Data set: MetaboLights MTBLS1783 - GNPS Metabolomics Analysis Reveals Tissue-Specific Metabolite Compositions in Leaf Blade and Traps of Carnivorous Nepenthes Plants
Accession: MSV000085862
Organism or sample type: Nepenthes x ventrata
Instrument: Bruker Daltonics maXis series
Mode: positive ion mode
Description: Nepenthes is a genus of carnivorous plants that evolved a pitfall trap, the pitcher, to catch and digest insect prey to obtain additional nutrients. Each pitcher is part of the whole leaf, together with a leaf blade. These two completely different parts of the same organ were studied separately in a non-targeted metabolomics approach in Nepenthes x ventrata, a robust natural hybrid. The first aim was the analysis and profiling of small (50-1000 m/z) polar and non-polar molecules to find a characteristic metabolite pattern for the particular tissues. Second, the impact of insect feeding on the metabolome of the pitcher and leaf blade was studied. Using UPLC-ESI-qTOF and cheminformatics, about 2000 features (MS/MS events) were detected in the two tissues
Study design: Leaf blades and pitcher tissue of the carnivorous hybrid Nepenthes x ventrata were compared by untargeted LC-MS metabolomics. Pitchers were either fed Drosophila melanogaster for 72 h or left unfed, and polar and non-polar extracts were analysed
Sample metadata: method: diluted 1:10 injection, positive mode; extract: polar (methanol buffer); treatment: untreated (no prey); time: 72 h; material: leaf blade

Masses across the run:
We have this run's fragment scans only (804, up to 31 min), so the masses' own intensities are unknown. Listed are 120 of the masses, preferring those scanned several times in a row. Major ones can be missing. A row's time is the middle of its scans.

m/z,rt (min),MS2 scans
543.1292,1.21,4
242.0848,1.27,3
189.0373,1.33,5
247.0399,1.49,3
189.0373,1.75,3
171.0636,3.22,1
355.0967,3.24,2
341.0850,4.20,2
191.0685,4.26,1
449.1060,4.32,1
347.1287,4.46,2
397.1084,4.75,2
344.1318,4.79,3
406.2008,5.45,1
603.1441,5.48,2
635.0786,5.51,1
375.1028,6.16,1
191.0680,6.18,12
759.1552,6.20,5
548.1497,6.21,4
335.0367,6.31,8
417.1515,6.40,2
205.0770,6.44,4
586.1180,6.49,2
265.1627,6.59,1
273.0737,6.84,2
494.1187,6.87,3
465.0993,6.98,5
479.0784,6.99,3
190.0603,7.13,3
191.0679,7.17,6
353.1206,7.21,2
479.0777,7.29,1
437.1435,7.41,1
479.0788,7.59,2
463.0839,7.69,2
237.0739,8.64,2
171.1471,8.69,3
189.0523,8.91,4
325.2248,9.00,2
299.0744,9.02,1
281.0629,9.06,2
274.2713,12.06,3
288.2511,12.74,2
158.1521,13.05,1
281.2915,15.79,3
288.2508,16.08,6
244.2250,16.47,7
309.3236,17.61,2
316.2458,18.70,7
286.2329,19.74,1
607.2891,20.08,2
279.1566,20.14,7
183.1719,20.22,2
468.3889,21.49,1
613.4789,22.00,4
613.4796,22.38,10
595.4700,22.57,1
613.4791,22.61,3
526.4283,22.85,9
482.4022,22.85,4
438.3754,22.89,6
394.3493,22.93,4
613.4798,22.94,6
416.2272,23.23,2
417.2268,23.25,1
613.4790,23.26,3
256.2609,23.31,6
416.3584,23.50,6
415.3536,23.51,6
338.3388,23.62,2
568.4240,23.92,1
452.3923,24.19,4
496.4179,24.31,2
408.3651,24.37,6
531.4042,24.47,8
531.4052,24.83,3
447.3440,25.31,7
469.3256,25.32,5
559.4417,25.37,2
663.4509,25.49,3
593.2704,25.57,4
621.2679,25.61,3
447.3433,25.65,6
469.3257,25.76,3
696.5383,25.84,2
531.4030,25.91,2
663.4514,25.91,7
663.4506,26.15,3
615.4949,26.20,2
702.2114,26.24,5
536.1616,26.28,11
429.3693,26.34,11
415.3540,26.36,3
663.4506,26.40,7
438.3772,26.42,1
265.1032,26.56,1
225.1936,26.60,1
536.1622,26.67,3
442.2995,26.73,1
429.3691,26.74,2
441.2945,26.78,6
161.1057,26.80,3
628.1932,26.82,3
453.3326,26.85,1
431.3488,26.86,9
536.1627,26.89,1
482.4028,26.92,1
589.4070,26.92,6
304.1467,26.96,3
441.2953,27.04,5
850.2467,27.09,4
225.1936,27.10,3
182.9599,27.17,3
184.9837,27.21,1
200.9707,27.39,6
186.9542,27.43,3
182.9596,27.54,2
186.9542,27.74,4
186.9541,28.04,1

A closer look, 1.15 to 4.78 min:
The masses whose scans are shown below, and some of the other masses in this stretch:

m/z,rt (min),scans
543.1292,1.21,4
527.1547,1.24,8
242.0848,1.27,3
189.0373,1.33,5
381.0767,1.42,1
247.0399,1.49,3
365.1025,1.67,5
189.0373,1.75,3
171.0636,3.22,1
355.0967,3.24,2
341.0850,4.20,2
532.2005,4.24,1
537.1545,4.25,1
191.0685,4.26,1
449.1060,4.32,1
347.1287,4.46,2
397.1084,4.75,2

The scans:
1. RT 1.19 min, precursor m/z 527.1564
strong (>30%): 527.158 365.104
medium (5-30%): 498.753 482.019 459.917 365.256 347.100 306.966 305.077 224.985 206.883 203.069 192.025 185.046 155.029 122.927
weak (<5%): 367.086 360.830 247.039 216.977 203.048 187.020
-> Ion C18H32NaO16+, likely [M+Na]+ of C18H32O16; structure open. (p = 0.82). Class: Organooxygen compounds.
Annotated peaks: 527.158 C18H32NaO16+ precursor; 365.104 C12H22NaO11+; 203.069 C12H11O3+; 187.020 C5H8NaO6+

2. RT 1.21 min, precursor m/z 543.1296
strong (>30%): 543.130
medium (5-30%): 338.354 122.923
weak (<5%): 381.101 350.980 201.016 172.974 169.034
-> Appears at about the same time as scan 1, and together they fit one molecule, C18H32O16, as [M+Na]+ there and [M+K]+ here. Going by this scan only: Tentative composition C21H28NaO15+. This scan alone may not settle the call.

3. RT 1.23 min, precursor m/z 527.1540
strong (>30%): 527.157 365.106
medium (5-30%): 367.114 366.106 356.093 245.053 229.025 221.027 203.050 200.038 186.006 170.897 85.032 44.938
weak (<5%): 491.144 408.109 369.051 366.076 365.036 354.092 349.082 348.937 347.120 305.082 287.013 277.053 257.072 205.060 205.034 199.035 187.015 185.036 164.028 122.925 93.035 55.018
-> Ion C18H32NaO16+, likely [M+Na]+ of C18H32O16; structure open. (p = 0.90). Class: Organooxygen compounds.
Annotated peaks: 527.157 C18H32NaO16+ precursor; 347.120 C11H23O12+; 305.082 C10H18NaO9+; 55.018 C3H3O+

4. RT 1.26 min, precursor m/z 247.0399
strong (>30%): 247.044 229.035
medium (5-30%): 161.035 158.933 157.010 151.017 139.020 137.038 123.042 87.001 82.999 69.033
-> Tentative composition C7H12NaO8+. This scan alone may not settle the call.

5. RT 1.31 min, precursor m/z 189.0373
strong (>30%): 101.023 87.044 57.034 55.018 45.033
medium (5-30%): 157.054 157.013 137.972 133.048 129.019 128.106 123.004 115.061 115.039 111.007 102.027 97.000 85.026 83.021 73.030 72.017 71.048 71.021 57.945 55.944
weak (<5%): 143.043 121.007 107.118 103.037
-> Ion C7H9O6+, likely [M+H]+ of C7H8O6; structure open. (p = 0.88).
Ranked candidates for C7H8O6 [M+H]+: COC(=O)C(O)C1OC(=O)C=C1O (8%); COC(=O)C1OC(=O)C(O)=C1OC (in silico) (6%); methyl 5-hydroxy-3,4-dioxooxane-2-carboxylate, COC(=O)C1OCC(O)C(=O)C1=O (5%); none of these (81%)
Annotated peaks: 157.013 C6H5O5+ loss of CH4O; 133.048 C5H9O4+ loss of C2O2; 129.019 C5H5O4+ loss of C2H4O2; 115.039 C5H7O3+ loss of C2H2O3; 111.007 C5H3O3+ loss of C2H6O3; 101.023 C4H5O3+ loss of C3H4O3; 87.044 C4H7O2+; 71.048 C4H7O+; 57.034 C3H5O+; 55.018 C3H3O+; 45.033 C2H5O+

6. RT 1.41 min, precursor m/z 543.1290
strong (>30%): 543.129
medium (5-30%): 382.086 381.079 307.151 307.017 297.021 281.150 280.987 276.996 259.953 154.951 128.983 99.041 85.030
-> This mass peaks at the same time as that of scan 1, and together they fit one molecule, C18H32O16, as [M+Na]+ there and [M+K]+ here. Without that clue: Tentative composition C21H28NaO15+. This scan alone may not settle the call. (p = 0.68).
Annotated peaks: 543.129 C21H28NaO15+ precursor; 381.079 C15H18NaO10+; 297.021 C10H10NaO9+; 281.150 C17H22NaO2+; 99.041 C3H8NaO2+

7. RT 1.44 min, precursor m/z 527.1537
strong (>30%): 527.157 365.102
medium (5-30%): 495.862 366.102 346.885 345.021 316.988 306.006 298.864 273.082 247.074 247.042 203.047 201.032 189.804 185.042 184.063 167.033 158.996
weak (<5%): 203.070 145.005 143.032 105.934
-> Ion C18H32NaO16+, likely [M+Na]+ of C18H32O16; structure open. (p = 0.82). Class: Organooxygen compounds.
Annotated peaks: 527.157 C18H32NaO16+ precursor; 365.102 C12H22NaO11+; 273.082 C8H17O10+; 247.042 C7H12NaO8+; 203.070 C12H11O3+; 185.042 C6H10NaO5+; 167.033 C8H7O4+; 143.032 C4H8NaO4+

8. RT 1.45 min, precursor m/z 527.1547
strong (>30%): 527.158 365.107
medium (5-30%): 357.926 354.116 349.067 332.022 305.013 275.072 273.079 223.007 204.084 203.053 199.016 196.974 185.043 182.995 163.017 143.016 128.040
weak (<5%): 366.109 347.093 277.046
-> Ion C18H32NaO16+, likely [M+Na]+ of C18H32O16; structure open. (p = 0.83). Class: Organooxygen compounds.
Ranked candidates for C18H32O16 [M+Na]+: Melezitose, OCC1OC(OC2C(O)C(CO)OC2(CO)OC2OC(CO)C(O)C(O)C2O)C(O)C(O)C1O (13%); none of these (87%)
Annotated peaks: 527.158 C18H32NaO16+ precursor; 347.093 C12H20NaO10+; 305.013 C8H10NaO11+; 203.053 C6H12NaO6+; 185.043 C8H9O5+

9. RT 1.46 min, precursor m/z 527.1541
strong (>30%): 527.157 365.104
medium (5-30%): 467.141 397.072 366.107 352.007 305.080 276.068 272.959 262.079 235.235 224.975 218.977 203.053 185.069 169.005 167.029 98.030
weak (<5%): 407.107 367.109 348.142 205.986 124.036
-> Ion C18H32NaO16+, likely [M+Na]+ of C18H32O16; structure open. (p = 0.82). Class: Organooxygen compounds.
Annotated peaks: 527.157 C18H32NaO16+ precursor; 467.141 C18H27O14+; 365.104 C12H22NaO11+; 203.053 C6H12NaO6+

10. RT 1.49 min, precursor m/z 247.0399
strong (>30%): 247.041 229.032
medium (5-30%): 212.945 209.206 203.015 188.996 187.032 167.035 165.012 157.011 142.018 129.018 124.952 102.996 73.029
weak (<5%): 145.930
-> Ion C7H12NaO8+, likely [M+Na]+ of C7H12O8; structure open. This ion alone may not settle the call. (p = 0.81).
Annotated peaks: 247.041 C7H12NaO8+ precursor; 229.032 C7H10NaO7+ loss of H2O; 203.015 C5H8NaO7+ loss of C2H4O; 157.011 C4H6NaO5+ loss of C3H6O3; 129.018 C5H5O4+; 73.029 C3H5O2+

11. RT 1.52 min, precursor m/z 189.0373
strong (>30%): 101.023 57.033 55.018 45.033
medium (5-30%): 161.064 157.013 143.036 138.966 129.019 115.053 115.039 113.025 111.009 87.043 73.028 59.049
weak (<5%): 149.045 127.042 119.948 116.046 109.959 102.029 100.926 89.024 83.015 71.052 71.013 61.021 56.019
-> Ion C7H9O6+, likely [M+H]+ of C7H8O6; structure open. (p = 0.90).
Ranked candidates for C7H8O6 [M+H]+: COC(=O)C(O)C1OC(=O)C=C1O (8%); COC(=O)C1OC(=O)C(O)=C1OC (in silico) (6%); methyl 5-hydroxy-3,4-dioxooxane-2-carboxylate, COC(=O)C1OCC(O)C(=O)C1=O (5%); none of these (81%)
Annotated peaks: 157.013 C6H5O5+ loss of CH4O; 115.039 C5H7O3+ loss of C2H2O3; 101.023 C4H5O3+ loss of C3H4O3; 89.024 C3H5O3+; 87.043 C4H7O2+; 73.028 C3H5O2+; 59.049 C3H7O+; 57.033 C3H5O+; 55.018 C3H3O+; 45.033 C2H5O+

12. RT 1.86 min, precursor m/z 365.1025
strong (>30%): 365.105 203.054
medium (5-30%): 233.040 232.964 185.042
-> Ion C12H22NaO11+, likely [M+Na]+ of C12H22O11; structure open. (p = 0.77).
Annotated peaks: 365.105 C12H22NaO11+ precursor; 203.054 C8H11O6+; 185.042 C6H10NaO5+

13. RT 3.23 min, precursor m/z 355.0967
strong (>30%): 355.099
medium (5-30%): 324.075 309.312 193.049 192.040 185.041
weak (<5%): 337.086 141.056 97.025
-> Tentatively Leonuriside A, COc1cc(O)cc(OC)c1OC1OC(CO)C(O)C(O)C1O or a related isomer (C14H20O9, [M+Na]+). (p = 0.52). Class: Organooxygen compounds.
Ranked candidates for C14H20O9 [M+Na]+: Leonuriside A, COc1cc(O)cc(OC)c1OC1OC(CO)C(O)C(O)C1O (31%); Koaburaside, COc1cc(OC2OC(CO)C(O)C(O)C2O)cc(OC)c1O (16%); none of these (53%)
Annotated peaks: 355.099 C14H20NaO9+ precursor; 337.086 C14H18NaO8+ loss of H2O; 193.049 C10H9O4+; 192.040 C8H9NaO4+•; 185.041 C6H10NaO5+; 97.025 C3H6NaO2+

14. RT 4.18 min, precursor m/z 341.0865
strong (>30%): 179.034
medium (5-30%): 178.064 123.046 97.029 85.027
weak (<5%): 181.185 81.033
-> [M+H]+ of C15H16O9; probably Esculin, O=c1ccc2cc(OC3OC(CO)C(O)C(O)C3O)c(O)cc2o1 or a near isomer. (p = 0.76). Class: Coumarins and derivatives.
Annotated peaks: 179.034 C9H7O4+; 97.029 C5H5O2+; 85.027 C4H5O2+

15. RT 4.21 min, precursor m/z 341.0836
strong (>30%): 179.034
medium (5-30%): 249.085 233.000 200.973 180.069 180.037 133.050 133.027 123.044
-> [M+H]+ of C15H16O9; probably Esculin, O=c1ccc2cc(OC3OC(CO)C(O)C(O)C3O)c(O)cc2o1 or a near isomer. (p = 0.73). Class: Coumarins and derivatives. This scan alone may not settle the call.
Annotated peaks: 179.034 C9H7O4+; 133.050 C5H9O4+; 123.044 C7H7O2+

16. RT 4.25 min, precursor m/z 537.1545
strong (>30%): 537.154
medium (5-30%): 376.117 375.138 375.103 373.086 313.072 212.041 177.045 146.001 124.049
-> Ion C23H30NaO13+, likely [M+Na]+ of C23H30O13; structure open. (p = 0.88). Class: Organooxygen compounds. This ion alone may not settle the call.
Annotated peaks: 537.154 C23H30NaO13+ precursor; 375.138 C18H24NaO7+; 375.103 C17H20NaO8+; 373.086 C17H18NaO8+; 313.072 C8H18NaO11+

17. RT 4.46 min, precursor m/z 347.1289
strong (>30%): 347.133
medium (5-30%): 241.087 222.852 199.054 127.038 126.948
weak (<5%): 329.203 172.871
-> Tentative composition C13H24NaO9+. This scan alone may not settle the call.

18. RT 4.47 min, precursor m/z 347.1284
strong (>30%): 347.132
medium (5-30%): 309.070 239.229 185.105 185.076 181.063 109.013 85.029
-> Tentative composition C13H24NaO9+. This scan alone may not settle the call.

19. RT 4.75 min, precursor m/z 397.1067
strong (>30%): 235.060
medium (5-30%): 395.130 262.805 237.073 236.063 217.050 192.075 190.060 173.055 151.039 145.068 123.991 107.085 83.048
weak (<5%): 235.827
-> Low-mass fragments fit 173.055 C6H9N2O4+. Ranked ion formulas (unconfirmed): C18H17N6O3S+, score 0.10.

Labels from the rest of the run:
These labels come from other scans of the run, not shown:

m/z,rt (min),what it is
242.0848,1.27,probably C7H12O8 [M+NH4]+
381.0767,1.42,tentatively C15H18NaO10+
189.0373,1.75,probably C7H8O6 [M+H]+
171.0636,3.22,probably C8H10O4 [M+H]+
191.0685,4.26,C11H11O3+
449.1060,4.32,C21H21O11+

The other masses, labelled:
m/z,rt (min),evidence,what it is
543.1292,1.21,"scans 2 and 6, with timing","tentatively C21H28NaO15+, though it may just be [M+K]+ of the molecule that gives 527.1547 (C18H32O16)"
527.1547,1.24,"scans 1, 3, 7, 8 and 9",probably C18H32O16 [M+Na]+
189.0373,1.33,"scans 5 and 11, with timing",probably [M+H-2H2O]+ of the molecule that gives 242.0848 (C7H12O8)
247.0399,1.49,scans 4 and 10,probably C7H12O8 [M+Na]+
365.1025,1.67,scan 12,probably C12H22O11 [M+Na]+
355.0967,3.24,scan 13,"tentatively Leonuriside A or an isomer, C14H20O9 [M+Na]+"
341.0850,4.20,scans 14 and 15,"likely Esculin or an isomer, C15H16O9 [M+H]+"
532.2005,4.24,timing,probably [M+NH4]+ of the molecule that gives 537.1545 (C23H30O13)
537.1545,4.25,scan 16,probably C23H30O13 [M+Na]+
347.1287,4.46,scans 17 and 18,tentatively C13H24NaO9+
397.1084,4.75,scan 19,no label

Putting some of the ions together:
- At 1.27 min, 2 masses probably come from one molecule, C7H12O8: 242.0848 [M+NH4]+ and 189.0373 [M+H-2H2O]+.
- At 4.25 min, 2 masses probably come from one molecule, C23H30O13: 537.1545 [M+Na]+ and 532.2005 [M+NH4]+.